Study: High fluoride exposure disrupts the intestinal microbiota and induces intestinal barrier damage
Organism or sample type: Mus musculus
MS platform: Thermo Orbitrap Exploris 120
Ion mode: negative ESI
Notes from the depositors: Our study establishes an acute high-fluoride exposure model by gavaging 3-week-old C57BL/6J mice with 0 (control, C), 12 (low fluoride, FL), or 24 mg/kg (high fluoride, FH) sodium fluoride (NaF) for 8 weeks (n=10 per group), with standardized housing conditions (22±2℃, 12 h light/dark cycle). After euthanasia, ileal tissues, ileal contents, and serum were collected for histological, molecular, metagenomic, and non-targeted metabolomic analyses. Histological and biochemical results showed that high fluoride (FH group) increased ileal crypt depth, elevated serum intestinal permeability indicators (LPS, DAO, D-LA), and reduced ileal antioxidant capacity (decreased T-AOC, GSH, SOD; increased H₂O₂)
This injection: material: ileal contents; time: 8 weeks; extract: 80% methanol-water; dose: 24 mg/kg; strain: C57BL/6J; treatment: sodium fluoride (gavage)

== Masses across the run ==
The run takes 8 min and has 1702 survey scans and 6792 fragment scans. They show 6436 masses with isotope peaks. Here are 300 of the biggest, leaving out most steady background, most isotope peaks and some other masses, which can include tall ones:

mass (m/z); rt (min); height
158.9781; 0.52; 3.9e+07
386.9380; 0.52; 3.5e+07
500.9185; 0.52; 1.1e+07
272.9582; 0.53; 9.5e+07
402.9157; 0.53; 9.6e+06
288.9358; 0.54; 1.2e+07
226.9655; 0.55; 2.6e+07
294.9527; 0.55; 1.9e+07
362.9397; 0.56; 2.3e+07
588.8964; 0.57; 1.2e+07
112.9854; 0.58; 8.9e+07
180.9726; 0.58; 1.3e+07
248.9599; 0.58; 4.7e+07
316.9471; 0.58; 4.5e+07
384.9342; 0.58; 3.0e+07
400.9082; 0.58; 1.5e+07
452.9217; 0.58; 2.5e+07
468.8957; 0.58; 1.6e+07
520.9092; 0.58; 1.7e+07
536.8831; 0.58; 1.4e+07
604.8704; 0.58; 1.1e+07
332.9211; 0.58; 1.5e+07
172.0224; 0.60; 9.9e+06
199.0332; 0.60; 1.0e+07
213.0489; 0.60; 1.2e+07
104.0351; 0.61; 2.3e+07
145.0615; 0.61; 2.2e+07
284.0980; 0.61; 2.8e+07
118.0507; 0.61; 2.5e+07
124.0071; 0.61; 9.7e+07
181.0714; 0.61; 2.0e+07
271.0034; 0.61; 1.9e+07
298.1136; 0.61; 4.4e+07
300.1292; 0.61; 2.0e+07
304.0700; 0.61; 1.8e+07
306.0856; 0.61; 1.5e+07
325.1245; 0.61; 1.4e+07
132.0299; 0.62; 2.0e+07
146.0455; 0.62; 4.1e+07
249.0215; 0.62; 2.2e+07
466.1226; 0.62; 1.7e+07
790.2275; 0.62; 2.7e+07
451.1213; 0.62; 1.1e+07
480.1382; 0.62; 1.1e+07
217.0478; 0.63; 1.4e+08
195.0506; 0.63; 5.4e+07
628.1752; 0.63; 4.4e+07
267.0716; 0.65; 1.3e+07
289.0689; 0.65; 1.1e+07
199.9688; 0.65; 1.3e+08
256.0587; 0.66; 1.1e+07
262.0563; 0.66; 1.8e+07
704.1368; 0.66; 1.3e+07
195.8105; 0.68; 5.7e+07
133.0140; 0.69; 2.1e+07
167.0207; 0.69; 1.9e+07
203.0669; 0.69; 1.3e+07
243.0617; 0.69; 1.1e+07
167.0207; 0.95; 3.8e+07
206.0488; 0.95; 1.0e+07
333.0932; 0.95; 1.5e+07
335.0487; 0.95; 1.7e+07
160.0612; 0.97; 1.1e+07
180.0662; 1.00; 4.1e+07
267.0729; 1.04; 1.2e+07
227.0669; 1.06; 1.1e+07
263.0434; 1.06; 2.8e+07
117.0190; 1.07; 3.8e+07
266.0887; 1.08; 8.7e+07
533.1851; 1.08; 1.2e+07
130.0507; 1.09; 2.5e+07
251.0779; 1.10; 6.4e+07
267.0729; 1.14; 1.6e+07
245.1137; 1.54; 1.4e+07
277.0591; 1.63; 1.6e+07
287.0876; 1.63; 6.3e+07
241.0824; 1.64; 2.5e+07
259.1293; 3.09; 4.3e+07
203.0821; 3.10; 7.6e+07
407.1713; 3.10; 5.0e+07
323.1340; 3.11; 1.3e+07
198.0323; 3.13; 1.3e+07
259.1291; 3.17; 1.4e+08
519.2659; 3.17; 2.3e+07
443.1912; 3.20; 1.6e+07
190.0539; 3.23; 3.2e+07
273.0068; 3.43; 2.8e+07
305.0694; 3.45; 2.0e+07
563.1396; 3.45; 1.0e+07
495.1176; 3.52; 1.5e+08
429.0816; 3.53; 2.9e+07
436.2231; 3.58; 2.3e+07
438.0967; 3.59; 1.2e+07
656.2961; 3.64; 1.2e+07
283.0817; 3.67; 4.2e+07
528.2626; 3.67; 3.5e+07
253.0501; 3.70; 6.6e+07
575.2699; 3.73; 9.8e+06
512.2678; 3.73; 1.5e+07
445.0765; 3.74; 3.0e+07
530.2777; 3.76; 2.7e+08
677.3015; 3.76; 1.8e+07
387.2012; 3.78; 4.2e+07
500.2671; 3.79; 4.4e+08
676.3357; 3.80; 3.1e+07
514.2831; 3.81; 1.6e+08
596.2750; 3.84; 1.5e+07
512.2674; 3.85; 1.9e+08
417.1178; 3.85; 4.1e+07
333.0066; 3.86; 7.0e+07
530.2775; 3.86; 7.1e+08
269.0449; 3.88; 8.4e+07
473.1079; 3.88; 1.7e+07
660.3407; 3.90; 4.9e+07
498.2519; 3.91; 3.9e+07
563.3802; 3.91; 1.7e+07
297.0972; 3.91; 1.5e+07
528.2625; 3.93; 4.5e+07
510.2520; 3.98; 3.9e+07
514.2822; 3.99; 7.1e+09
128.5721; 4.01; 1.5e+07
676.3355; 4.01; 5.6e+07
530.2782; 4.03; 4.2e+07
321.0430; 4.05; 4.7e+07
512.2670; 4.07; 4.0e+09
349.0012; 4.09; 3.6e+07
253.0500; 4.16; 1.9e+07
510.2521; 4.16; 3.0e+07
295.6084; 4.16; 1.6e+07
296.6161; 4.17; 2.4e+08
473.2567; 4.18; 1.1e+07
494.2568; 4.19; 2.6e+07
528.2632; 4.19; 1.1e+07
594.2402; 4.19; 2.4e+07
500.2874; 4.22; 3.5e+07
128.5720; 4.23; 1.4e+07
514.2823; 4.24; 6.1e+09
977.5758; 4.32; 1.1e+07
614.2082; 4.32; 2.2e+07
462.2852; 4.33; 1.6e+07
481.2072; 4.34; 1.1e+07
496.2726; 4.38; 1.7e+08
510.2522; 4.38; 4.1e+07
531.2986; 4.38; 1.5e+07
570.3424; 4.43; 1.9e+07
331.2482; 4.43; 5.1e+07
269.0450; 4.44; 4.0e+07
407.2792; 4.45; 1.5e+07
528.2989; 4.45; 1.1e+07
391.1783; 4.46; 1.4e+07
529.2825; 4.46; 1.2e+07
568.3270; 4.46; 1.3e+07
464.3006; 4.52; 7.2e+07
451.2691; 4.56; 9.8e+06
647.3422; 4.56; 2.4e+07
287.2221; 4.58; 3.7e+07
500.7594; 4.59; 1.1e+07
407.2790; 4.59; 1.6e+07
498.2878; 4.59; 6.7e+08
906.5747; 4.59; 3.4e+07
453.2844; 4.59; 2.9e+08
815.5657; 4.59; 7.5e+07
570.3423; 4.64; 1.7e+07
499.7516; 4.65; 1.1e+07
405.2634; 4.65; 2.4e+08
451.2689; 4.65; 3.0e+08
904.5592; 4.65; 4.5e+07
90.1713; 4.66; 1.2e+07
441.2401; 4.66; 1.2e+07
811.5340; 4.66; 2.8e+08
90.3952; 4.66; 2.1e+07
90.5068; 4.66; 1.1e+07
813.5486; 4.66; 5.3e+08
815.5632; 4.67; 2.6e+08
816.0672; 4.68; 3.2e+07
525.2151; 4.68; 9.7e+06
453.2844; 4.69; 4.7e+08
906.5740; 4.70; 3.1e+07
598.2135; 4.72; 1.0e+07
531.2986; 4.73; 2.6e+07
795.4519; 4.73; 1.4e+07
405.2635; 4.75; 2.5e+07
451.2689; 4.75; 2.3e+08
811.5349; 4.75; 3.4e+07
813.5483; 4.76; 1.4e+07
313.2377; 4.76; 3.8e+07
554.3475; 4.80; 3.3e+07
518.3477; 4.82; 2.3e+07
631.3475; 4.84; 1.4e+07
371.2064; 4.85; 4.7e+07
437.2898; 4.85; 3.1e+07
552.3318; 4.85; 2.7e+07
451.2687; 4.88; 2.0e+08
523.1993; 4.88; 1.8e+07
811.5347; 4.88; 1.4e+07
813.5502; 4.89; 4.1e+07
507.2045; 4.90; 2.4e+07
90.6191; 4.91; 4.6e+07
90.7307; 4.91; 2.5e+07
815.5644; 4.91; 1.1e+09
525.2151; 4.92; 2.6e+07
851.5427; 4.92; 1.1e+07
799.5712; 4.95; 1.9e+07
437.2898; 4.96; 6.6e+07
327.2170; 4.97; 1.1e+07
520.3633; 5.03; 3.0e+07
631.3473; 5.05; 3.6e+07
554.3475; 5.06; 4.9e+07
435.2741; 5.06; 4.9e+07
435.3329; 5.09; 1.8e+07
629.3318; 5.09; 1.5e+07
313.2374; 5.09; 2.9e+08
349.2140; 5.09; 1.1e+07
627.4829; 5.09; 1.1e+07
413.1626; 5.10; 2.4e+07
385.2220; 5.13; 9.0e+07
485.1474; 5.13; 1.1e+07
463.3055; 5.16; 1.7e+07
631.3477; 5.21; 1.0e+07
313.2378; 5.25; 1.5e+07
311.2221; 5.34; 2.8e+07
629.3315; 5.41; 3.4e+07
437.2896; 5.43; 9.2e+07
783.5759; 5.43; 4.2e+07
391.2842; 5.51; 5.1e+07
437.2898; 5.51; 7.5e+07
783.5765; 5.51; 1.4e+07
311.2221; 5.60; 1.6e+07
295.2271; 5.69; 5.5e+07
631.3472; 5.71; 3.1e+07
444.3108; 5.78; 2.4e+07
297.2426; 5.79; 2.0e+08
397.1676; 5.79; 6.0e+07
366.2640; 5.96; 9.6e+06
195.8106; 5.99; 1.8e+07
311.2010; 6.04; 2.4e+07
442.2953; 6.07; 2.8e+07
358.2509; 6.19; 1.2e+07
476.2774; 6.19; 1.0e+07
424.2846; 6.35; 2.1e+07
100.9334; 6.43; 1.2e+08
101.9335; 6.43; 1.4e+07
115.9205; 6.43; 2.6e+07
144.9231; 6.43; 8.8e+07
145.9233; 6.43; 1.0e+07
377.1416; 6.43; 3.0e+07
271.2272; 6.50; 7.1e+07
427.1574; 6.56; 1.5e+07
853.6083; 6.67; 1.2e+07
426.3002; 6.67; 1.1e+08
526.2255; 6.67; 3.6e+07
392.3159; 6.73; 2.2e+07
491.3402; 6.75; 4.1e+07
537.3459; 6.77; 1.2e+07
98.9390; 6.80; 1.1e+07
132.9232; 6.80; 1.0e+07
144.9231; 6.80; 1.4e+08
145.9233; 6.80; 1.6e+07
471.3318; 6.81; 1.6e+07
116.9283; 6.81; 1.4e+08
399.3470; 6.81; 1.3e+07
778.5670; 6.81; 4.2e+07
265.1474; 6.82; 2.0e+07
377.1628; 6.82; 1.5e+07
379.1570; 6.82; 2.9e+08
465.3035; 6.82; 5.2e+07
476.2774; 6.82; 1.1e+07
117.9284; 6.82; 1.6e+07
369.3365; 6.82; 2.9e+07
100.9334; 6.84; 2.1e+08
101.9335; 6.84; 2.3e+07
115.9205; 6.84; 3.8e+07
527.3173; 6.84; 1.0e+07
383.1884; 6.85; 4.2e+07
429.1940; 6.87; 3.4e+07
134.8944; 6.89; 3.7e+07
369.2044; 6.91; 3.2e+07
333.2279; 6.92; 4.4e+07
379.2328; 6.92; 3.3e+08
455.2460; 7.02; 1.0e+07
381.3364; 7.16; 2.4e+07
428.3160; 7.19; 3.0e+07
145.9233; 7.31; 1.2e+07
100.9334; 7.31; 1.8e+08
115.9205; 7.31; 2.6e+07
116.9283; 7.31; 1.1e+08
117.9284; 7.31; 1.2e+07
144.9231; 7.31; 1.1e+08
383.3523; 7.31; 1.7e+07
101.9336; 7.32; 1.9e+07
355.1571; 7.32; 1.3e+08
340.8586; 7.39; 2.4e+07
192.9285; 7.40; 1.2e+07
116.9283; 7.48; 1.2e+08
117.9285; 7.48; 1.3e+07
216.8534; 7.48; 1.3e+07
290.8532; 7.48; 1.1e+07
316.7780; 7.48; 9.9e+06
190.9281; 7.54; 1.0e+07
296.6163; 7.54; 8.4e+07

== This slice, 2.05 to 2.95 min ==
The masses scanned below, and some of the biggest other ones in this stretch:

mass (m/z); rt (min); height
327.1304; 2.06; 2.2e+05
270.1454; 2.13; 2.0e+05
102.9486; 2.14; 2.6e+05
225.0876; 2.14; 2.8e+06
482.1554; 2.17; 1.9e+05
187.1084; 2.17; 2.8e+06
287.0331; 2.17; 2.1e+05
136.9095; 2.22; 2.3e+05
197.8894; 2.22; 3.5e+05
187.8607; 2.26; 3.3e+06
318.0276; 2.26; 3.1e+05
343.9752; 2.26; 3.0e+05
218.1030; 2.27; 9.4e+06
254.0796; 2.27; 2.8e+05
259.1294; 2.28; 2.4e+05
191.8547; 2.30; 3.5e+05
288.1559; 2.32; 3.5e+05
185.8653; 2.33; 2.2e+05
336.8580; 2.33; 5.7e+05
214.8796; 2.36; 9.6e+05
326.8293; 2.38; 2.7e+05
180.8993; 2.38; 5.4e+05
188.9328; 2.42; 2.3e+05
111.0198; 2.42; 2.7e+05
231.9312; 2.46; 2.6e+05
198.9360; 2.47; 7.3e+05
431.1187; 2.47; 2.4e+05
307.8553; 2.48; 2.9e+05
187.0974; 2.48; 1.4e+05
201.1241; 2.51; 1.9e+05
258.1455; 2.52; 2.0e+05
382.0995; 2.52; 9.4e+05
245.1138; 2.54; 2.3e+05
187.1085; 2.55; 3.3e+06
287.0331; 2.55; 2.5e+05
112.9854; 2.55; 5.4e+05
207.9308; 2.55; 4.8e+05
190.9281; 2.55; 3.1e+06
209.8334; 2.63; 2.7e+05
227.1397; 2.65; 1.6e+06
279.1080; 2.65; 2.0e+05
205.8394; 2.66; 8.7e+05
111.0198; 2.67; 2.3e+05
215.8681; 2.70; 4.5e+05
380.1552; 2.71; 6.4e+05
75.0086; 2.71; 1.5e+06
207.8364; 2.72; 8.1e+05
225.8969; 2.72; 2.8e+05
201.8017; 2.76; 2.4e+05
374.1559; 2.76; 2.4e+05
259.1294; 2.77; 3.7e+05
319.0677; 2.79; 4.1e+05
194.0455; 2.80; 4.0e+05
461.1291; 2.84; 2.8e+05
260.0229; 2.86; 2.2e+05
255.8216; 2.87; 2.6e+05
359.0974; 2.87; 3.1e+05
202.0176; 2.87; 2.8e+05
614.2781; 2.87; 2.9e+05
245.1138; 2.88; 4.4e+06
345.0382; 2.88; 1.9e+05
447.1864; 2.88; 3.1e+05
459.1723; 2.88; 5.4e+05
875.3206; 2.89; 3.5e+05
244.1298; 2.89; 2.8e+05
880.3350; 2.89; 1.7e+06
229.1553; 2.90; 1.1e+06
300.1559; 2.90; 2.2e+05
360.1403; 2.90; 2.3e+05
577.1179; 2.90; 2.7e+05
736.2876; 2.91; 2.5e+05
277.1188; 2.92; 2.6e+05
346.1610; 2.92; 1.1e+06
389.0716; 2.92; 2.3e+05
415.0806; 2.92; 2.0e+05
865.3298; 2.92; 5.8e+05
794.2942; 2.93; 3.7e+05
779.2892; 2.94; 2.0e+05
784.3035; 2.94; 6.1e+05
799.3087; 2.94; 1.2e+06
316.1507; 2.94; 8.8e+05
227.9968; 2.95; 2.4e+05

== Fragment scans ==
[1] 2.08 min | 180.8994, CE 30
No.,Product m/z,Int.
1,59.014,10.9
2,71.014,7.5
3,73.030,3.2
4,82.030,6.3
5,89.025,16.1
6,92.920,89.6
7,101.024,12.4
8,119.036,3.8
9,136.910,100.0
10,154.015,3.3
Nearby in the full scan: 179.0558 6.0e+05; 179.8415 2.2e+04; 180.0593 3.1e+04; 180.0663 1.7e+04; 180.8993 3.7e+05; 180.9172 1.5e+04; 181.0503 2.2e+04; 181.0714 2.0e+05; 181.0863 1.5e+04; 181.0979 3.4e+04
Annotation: Likely inorganic or metal-containing ion. Confidence 0.80.

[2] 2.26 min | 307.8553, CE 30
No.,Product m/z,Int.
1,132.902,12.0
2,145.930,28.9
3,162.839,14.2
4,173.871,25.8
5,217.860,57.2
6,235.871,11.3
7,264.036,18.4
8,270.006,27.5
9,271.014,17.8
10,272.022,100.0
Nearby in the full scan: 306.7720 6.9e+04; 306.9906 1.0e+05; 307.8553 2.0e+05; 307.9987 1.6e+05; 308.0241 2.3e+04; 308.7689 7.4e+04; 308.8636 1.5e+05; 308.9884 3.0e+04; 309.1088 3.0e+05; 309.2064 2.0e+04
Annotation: Likely inorganic or metal-containing ion. Confidence 0.80. The spectrum may be mixed.

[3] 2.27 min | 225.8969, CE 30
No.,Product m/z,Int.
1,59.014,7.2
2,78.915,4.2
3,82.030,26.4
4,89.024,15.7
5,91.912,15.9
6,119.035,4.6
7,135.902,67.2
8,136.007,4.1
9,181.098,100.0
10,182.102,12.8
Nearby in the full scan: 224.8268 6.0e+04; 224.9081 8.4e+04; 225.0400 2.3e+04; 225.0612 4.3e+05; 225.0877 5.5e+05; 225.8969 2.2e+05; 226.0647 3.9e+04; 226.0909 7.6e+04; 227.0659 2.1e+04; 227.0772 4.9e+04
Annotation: Likely inorganic or metal-containing ion. This scan alone may not settle the call. Confidence 0.78.

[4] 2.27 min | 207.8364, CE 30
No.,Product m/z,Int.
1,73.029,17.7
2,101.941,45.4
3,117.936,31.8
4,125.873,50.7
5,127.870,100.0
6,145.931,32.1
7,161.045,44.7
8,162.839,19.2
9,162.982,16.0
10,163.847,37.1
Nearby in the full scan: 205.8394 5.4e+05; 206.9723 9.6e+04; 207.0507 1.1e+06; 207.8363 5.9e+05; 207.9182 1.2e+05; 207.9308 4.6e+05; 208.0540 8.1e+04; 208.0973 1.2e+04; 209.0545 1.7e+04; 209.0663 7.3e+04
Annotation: Likely inorganic or metal-containing ion. Confidence 0.80. The spectrum may be mixed.

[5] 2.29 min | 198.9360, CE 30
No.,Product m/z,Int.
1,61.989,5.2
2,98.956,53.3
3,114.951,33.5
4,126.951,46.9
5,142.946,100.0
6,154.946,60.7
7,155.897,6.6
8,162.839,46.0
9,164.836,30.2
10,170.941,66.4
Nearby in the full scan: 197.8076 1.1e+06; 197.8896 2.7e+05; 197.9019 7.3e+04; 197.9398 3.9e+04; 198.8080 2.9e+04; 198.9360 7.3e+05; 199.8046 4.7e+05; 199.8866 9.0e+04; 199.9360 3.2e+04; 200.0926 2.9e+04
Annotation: Likely inorganic or metal-containing ion. Confidence 0.80.

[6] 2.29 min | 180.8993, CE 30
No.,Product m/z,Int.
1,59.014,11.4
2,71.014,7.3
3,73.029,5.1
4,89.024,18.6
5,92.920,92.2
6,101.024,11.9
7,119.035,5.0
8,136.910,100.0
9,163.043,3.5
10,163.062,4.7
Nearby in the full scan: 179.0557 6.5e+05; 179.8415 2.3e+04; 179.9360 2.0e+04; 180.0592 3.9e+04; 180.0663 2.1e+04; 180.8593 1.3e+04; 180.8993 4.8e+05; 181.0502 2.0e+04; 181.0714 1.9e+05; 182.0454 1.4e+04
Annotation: Likely inorganic or metal-containing ion. This scan alone may not settle the call. Confidence 0.78.

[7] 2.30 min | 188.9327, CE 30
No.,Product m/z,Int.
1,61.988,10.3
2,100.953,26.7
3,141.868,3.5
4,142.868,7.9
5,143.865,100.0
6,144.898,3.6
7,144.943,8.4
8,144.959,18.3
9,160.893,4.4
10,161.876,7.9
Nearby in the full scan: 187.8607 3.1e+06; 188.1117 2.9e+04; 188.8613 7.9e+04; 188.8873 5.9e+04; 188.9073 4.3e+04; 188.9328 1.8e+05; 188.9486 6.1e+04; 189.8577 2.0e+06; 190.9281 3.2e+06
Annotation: Likely inorganic or metal-containing ion. Confidence 0.80. The spectrum may be mixed.

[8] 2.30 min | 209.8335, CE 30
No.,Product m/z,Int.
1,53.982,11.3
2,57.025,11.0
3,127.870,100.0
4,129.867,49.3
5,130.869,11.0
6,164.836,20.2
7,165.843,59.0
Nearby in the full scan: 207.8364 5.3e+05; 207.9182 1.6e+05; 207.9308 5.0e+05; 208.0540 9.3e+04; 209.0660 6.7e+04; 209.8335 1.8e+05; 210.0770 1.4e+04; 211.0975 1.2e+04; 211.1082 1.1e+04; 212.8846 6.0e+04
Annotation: Likely inorganic or metal-containing ion. Confidence 0.80.

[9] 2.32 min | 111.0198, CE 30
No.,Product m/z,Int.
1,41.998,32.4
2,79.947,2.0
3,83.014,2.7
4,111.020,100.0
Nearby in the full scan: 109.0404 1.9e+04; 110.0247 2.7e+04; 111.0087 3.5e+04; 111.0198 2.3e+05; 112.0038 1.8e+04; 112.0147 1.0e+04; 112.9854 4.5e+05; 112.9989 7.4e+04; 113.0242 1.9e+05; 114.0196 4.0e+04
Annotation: Ion C4H3N2O2-, likely [M-H]- of C4H4N2O2; structure open. Confidence 0.78.
Annotated peaks: m/z 41.998 CNO- (loss of C3H3NO) | m/z 111.020 C4H3N2O2- (precursor)

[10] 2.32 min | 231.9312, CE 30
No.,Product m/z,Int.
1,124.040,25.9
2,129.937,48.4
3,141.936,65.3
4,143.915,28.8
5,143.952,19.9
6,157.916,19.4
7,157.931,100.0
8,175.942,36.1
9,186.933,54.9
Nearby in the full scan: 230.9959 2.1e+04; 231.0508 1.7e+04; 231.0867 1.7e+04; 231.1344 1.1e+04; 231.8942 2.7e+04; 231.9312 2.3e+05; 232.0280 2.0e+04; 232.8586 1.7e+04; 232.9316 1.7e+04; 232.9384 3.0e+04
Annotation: Likely inorganic or metal-containing ion. Confidence 0.80.

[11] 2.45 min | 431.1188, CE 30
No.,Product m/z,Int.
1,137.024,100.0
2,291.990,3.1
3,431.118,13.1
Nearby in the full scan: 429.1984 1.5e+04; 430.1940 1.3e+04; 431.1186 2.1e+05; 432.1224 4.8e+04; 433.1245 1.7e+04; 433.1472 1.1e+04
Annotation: Ion C18H23O12-, likely [M-H]- of C18H24O12; structure open. Confidence 0.77.
Candidates for C18H24O12 [M-H]-, with the chance of each: Apiosylglucosyl 4-hydroxybenzoate, O=C(OC1OC(COC2OCC(O)(CO)C2O)C(O)C(O)C1O)c1ccc(O)cc1: 20% | O=C(O)c1ccc(OC2OC(COC3OCC(O)(CO)C3O)C(O)C(O)C2O)cc1: 10% | Bretschneideroside b, O=Cc1ccc(OC2OC(COC3OCC(O)(CO)C3O)C(O)C(O)C2O)c(O)c1: 9% | something else: 61%
Annotated peaks: m/z 137.024 C7H5O3- | m/z 431.118 C18H23O12- (precursor)

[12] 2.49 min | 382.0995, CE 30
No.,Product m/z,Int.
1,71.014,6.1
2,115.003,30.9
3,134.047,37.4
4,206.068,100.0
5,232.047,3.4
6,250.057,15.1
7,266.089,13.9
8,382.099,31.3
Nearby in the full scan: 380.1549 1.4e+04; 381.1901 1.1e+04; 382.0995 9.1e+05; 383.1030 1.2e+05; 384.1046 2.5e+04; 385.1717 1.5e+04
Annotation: [M-H]-, C14H17N5O8, O=C(O)CC(Nc1ncnc2c1ncn2C1OC(CO)C(O)C1O)C(=O)O, S-N6-succinyladenosine [level 2]. Class: Nucleosides, nucleotides, and analogues > Purine nucleosides.
Annotated peaks: m/z 71.014 C3H3O2- | m/z 115.003 C4H3O4- | m/z 134.047 C5H4N5- deprotonated adenine | m/z 206.068 C8H8N5O2- | m/z 250.057 C9H8N5O4- | m/z 266.089 C10H12N5O4- | m/z 382.099 C14H16N5O8- (precursor)

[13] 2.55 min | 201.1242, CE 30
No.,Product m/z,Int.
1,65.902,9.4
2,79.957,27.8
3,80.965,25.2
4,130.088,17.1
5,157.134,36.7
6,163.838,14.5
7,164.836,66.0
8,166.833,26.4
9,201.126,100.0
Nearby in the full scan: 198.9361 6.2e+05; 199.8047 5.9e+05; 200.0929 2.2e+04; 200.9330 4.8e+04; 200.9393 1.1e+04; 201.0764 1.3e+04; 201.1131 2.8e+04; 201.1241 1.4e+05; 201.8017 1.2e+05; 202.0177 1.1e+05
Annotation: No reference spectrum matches. No formula scored well. Losses from the precursor: CO2 to 157.134. The spectrum may be mixed.

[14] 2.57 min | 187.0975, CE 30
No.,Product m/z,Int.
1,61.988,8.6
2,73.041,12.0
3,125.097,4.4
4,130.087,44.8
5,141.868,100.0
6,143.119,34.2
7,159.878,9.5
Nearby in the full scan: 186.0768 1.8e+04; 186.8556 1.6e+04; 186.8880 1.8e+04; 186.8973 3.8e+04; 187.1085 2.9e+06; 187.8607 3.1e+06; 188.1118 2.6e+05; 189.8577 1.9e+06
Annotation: Likely inorganic or metal-containing ion. This scan alone may not settle the call. Confidence 0.67. The spectrum may be mixed.

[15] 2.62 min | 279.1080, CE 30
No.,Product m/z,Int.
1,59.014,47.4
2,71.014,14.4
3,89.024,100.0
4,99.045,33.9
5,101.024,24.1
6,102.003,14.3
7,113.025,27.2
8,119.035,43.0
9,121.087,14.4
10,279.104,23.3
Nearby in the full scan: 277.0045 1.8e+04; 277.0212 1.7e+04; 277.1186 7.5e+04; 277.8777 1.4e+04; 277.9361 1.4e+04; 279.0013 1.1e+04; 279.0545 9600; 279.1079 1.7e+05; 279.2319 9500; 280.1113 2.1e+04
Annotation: Ion C11H19O8-, likely [M-H]- of C11H20O8; structure open. Confidence 0.95.
Annotated peaks: m/z 59.014 C2H3O2- | m/z 71.014 C3H3O2- | m/z 89.024 C3H5O3- | m/z 99.045 C5H7O2- | m/z 101.024 C4H5O3- | m/z 113.025 C5H5O3- | m/z 119.035 C4H7O4- | m/z 121.087 C5H13O3-

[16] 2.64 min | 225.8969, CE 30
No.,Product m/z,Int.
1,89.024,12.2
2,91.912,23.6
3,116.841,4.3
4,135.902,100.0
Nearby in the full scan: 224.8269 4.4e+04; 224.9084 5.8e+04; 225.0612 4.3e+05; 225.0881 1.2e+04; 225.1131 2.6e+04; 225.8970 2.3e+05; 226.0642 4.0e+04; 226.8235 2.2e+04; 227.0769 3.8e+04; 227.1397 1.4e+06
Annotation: Likely inorganic or metal-containing ion. Confidence 0.80.

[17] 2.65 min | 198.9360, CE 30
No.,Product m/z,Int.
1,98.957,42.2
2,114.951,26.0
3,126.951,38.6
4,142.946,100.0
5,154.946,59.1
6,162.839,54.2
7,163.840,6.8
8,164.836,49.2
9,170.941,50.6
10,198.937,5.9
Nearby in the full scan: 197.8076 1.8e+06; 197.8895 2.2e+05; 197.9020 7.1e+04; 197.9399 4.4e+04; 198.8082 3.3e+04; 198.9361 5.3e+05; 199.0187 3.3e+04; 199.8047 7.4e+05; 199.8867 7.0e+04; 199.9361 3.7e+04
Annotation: Likely inorganic or metal-containing ion. Confidence 0.80.

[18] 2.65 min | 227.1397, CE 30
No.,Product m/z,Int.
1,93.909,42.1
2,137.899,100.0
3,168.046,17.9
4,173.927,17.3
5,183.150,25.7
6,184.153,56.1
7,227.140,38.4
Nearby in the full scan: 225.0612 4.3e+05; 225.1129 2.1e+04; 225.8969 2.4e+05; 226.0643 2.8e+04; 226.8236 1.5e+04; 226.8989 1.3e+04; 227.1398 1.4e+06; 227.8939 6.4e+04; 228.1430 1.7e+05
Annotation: Composition C11H19N2O3-; not identified further. This scan alone may not settle the call. Much of the strong signal is not assigned to this ion.

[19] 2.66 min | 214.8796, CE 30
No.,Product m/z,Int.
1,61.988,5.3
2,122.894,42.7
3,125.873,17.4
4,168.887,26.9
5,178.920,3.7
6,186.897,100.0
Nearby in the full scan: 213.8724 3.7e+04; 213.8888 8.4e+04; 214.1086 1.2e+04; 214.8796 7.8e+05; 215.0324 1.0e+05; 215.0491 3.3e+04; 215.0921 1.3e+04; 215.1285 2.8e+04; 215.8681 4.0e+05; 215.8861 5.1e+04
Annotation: Likely inorganic or metal-containing ion. Confidence 0.80.

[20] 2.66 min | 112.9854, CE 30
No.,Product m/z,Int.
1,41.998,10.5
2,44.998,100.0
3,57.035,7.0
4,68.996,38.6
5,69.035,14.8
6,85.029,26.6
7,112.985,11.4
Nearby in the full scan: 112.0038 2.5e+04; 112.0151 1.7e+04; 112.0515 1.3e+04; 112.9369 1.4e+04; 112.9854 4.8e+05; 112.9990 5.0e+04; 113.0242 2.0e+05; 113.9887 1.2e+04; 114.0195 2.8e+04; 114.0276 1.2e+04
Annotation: Ion C2F3O2-, likely [M-H]- of C2HF3O2; structure open. Much of the strong signal is not assigned to this ion.

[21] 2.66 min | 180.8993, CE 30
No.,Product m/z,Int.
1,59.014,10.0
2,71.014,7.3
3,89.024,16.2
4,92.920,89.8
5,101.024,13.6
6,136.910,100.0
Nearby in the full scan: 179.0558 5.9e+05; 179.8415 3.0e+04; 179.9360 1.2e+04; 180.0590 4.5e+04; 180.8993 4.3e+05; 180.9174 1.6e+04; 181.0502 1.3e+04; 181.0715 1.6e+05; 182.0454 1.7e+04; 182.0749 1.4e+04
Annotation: Likely inorganic or metal-containing ion. Confidence 0.80.

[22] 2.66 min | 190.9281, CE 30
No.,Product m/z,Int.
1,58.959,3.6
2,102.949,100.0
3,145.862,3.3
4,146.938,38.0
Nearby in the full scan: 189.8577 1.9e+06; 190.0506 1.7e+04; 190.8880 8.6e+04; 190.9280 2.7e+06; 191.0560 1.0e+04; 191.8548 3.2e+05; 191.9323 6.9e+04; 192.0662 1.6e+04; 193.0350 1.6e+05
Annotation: Likely inorganic or metal-containing ion. Confidence 0.80.

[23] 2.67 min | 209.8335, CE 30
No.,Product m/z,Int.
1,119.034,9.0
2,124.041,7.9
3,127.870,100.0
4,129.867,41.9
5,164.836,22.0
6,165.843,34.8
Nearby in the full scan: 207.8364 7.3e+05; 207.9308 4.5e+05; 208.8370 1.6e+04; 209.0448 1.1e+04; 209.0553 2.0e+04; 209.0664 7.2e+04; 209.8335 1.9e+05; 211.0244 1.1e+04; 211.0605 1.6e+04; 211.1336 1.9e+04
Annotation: Likely inorganic or metal-containing ion. Confidence 0.80.

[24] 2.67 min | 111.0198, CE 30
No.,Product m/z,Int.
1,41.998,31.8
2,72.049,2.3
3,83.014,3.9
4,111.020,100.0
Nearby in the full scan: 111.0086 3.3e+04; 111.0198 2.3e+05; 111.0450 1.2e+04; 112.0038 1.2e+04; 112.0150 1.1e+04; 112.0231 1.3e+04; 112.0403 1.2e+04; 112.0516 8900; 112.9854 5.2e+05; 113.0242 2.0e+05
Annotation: Ion C4H3N2O2-, likely [M-H]- of C4H4N2O2; structure open. Confidence 0.78.
Annotated peaks: m/z 41.998 CNO- (loss of C3H3NO) | m/z 111.020 C4H3N2O2- (precursor)

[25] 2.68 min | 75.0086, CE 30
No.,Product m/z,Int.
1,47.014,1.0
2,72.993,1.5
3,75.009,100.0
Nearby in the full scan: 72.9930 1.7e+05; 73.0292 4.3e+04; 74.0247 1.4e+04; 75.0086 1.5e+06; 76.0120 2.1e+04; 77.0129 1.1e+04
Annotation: Composition C2H3O3-; not identified further. Possibly formed in the source.

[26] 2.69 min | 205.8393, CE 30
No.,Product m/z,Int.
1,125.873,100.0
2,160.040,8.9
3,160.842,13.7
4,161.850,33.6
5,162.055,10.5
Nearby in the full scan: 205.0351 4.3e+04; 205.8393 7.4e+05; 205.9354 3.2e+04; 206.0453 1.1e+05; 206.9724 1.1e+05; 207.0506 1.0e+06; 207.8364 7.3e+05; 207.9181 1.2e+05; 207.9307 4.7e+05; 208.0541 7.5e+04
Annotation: Likely inorganic or metal-containing ion. Confidence 0.80.

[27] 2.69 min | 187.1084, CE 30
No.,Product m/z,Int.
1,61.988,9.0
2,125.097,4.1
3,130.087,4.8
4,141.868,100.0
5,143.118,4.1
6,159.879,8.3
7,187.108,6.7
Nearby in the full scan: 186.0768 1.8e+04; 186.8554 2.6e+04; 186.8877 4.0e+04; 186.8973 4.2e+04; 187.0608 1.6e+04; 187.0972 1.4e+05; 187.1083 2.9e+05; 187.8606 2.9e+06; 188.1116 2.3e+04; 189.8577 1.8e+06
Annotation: Composition C8H15N2O3-; not identified further. Much of the strong signal is not assigned to this ion. The spectrum may be mixed.

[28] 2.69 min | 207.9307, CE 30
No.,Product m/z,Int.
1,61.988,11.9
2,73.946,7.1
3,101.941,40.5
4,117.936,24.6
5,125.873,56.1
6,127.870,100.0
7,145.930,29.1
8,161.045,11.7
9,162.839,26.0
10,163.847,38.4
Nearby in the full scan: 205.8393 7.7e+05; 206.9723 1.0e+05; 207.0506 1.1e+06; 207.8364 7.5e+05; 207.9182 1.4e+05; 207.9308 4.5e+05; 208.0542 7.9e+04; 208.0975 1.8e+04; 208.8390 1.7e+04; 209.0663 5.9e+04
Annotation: Likely inorganic or metal-containing ion. Confidence 0.80. The spectrum may be mixed.

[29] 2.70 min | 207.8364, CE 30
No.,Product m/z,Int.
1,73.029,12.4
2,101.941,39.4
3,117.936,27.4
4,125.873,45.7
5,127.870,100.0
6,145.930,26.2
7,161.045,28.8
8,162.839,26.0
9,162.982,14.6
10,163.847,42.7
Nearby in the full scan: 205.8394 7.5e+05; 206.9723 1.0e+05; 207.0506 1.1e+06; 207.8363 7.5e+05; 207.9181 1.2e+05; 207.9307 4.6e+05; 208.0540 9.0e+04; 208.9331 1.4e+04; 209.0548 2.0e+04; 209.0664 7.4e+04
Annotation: Likely inorganic or metal-containing ion. Confidence 0.80. The spectrum may be mixed.

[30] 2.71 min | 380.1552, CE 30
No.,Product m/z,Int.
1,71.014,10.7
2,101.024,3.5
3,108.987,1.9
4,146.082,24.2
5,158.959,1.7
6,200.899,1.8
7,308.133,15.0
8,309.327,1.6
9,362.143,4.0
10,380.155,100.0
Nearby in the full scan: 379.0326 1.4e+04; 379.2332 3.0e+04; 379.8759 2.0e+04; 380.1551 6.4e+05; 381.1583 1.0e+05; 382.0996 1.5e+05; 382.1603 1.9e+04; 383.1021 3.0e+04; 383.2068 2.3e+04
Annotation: Composition C15H26NO10-; not identified further. Confidence 0.99.
Annotated peaks: m/z 71.014 C3H3O2- | m/z 101.024 C4H5O3- | m/z 146.082 C6H12NO3- | m/z 380.155 C15H26NO10- (precursor)

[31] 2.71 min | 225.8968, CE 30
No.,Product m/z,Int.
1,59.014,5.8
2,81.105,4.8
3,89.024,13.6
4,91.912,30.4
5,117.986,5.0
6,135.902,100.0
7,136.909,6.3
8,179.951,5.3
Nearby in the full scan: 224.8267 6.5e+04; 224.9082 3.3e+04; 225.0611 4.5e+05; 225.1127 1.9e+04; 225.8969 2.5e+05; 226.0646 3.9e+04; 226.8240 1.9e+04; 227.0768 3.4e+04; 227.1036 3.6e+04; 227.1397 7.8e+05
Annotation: Likely inorganic or metal-containing ion. Confidence 0.80.

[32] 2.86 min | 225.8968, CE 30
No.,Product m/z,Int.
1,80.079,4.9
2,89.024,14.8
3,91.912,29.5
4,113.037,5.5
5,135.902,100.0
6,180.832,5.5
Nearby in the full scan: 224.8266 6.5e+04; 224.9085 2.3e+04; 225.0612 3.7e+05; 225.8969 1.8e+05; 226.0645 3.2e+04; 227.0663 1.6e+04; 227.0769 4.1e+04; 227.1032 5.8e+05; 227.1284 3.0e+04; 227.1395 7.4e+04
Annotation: Likely inorganic or metal-containing ion. Confidence 0.80.

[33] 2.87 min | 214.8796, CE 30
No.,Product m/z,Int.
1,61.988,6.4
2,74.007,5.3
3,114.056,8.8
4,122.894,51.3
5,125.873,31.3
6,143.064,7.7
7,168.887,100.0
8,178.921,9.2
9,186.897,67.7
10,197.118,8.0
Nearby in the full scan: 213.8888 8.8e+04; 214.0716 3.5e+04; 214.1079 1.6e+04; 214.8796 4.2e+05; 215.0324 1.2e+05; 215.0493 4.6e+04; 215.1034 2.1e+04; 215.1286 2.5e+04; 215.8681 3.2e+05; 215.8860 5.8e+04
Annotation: Likely inorganic or metal-containing ion. Confidence 0.80.

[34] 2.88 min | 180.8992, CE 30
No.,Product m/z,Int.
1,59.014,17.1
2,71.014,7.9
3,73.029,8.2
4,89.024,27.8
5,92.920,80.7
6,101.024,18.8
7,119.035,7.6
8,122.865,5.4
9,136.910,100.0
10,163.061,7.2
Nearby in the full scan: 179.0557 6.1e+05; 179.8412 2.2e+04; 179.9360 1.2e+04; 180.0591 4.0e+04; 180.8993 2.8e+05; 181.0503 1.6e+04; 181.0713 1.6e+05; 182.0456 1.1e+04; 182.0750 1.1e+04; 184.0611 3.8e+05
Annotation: Likely inorganic or metal-containing ion. Confidence 0.80.

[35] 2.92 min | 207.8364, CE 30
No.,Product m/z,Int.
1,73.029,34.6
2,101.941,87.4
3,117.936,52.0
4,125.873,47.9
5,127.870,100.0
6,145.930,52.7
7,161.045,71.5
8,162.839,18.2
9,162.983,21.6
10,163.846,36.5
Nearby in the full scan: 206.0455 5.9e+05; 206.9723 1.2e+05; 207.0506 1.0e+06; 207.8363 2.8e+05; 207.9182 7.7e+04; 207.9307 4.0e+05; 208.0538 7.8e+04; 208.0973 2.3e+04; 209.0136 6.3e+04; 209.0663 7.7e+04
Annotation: Likely inorganic or metal-containing ion. Confidence 0.80. The spectrum may be mixed.

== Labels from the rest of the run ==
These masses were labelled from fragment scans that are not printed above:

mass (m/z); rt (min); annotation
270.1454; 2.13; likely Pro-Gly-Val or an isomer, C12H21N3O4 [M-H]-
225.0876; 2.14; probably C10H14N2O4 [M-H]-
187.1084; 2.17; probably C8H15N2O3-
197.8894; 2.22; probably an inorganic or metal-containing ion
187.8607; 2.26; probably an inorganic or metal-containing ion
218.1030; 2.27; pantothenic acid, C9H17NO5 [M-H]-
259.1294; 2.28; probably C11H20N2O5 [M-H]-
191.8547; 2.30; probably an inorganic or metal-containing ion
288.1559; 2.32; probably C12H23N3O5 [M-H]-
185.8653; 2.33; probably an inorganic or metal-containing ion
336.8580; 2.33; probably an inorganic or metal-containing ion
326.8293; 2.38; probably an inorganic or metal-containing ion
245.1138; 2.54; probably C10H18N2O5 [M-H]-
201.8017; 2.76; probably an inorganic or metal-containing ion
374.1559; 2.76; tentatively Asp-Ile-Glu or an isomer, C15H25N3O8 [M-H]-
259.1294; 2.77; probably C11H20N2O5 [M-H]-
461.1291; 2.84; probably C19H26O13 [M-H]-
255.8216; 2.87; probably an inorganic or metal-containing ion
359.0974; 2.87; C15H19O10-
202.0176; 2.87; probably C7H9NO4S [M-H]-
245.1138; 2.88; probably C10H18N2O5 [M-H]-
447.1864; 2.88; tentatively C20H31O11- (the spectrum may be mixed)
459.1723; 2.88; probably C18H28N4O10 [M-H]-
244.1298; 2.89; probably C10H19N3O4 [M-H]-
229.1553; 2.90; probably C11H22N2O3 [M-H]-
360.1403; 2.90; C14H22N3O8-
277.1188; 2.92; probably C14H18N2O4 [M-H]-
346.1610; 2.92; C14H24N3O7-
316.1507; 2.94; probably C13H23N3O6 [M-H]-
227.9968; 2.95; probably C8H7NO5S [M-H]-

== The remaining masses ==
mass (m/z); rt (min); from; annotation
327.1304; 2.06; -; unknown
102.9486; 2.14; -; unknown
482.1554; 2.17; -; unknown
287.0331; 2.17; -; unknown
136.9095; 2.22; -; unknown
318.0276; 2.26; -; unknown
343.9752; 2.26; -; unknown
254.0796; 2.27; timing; probably [M+Cl]- of the molecule that gives 218.1030 (pantothenic acid)
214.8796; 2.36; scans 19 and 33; probably an inorganic or metal-containing ion
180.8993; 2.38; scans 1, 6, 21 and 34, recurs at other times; probably an inorganic or metal-containing ion (perhaps background, or a peak's tail)
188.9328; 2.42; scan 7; probably an inorganic or metal-containing ion
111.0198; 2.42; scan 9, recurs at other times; probably C4H4N2O2 [M-H]- (perhaps background, or a peak's tail)
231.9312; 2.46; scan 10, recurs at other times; probably an inorganic or metal-containing ion (perhaps background, or a peak's tail)
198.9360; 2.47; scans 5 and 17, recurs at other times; probably an inorganic or metal-containing ion (perhaps background, or a peak's tail)
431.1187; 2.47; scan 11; probably C18H24O12 [M-H]-
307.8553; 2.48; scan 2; probably an inorganic or metal-containing ion
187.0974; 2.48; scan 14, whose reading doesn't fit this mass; unknown
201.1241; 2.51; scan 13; unknown
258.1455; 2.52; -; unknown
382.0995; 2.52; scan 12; putatively S-N6-succinyladenosine, C14H17N5O8 [M-H]-
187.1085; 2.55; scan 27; probably C8H15N2O3- (the spectrum may be mixed)
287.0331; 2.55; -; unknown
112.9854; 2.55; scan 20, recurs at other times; probably C2HF3O2 [M-H]- (the spectrum may be mixed) (perhaps background, or a peak's tail)
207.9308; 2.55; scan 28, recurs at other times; probably an inorganic or metal-containing ion (perhaps background, or a peak's tail)
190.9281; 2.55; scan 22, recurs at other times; probably an inorganic or metal-containing ion (perhaps background, or a peak's tail)
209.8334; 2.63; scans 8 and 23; probably an inorganic or metal-containing ion
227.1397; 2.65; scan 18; probably C11H19N2O3- (the spectrum may be mixed)
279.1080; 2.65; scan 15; probably C11H20O8 [M-H]-
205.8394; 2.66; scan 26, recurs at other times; probably an inorganic or metal-containing ion (perhaps background, or a peak's tail)
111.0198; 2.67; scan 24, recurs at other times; probably C4H4N2O2 [M-H]- (perhaps background, or a peak's tail)
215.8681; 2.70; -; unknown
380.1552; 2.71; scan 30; C15H26NO10-
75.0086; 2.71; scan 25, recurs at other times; probably C2H3O3- (perhaps background, or a peak's tail)
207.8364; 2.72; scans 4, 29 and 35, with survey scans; probably an isotope peak of 205.8394
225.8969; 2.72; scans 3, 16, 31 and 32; probably an inorganic or metal-containing ion
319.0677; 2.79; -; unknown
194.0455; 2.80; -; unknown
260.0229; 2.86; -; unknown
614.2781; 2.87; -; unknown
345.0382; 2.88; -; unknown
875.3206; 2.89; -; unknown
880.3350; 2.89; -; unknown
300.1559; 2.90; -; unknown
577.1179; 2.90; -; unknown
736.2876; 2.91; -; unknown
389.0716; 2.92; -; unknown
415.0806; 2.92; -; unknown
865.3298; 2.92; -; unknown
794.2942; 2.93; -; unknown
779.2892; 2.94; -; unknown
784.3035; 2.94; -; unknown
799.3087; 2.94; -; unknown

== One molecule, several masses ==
- At 2.27 min, 2 masses probably come from one molecule, pantothenic acid (C9H17NO5): 218.1030 [M-H]- and 254.0796 [M+Cl]-.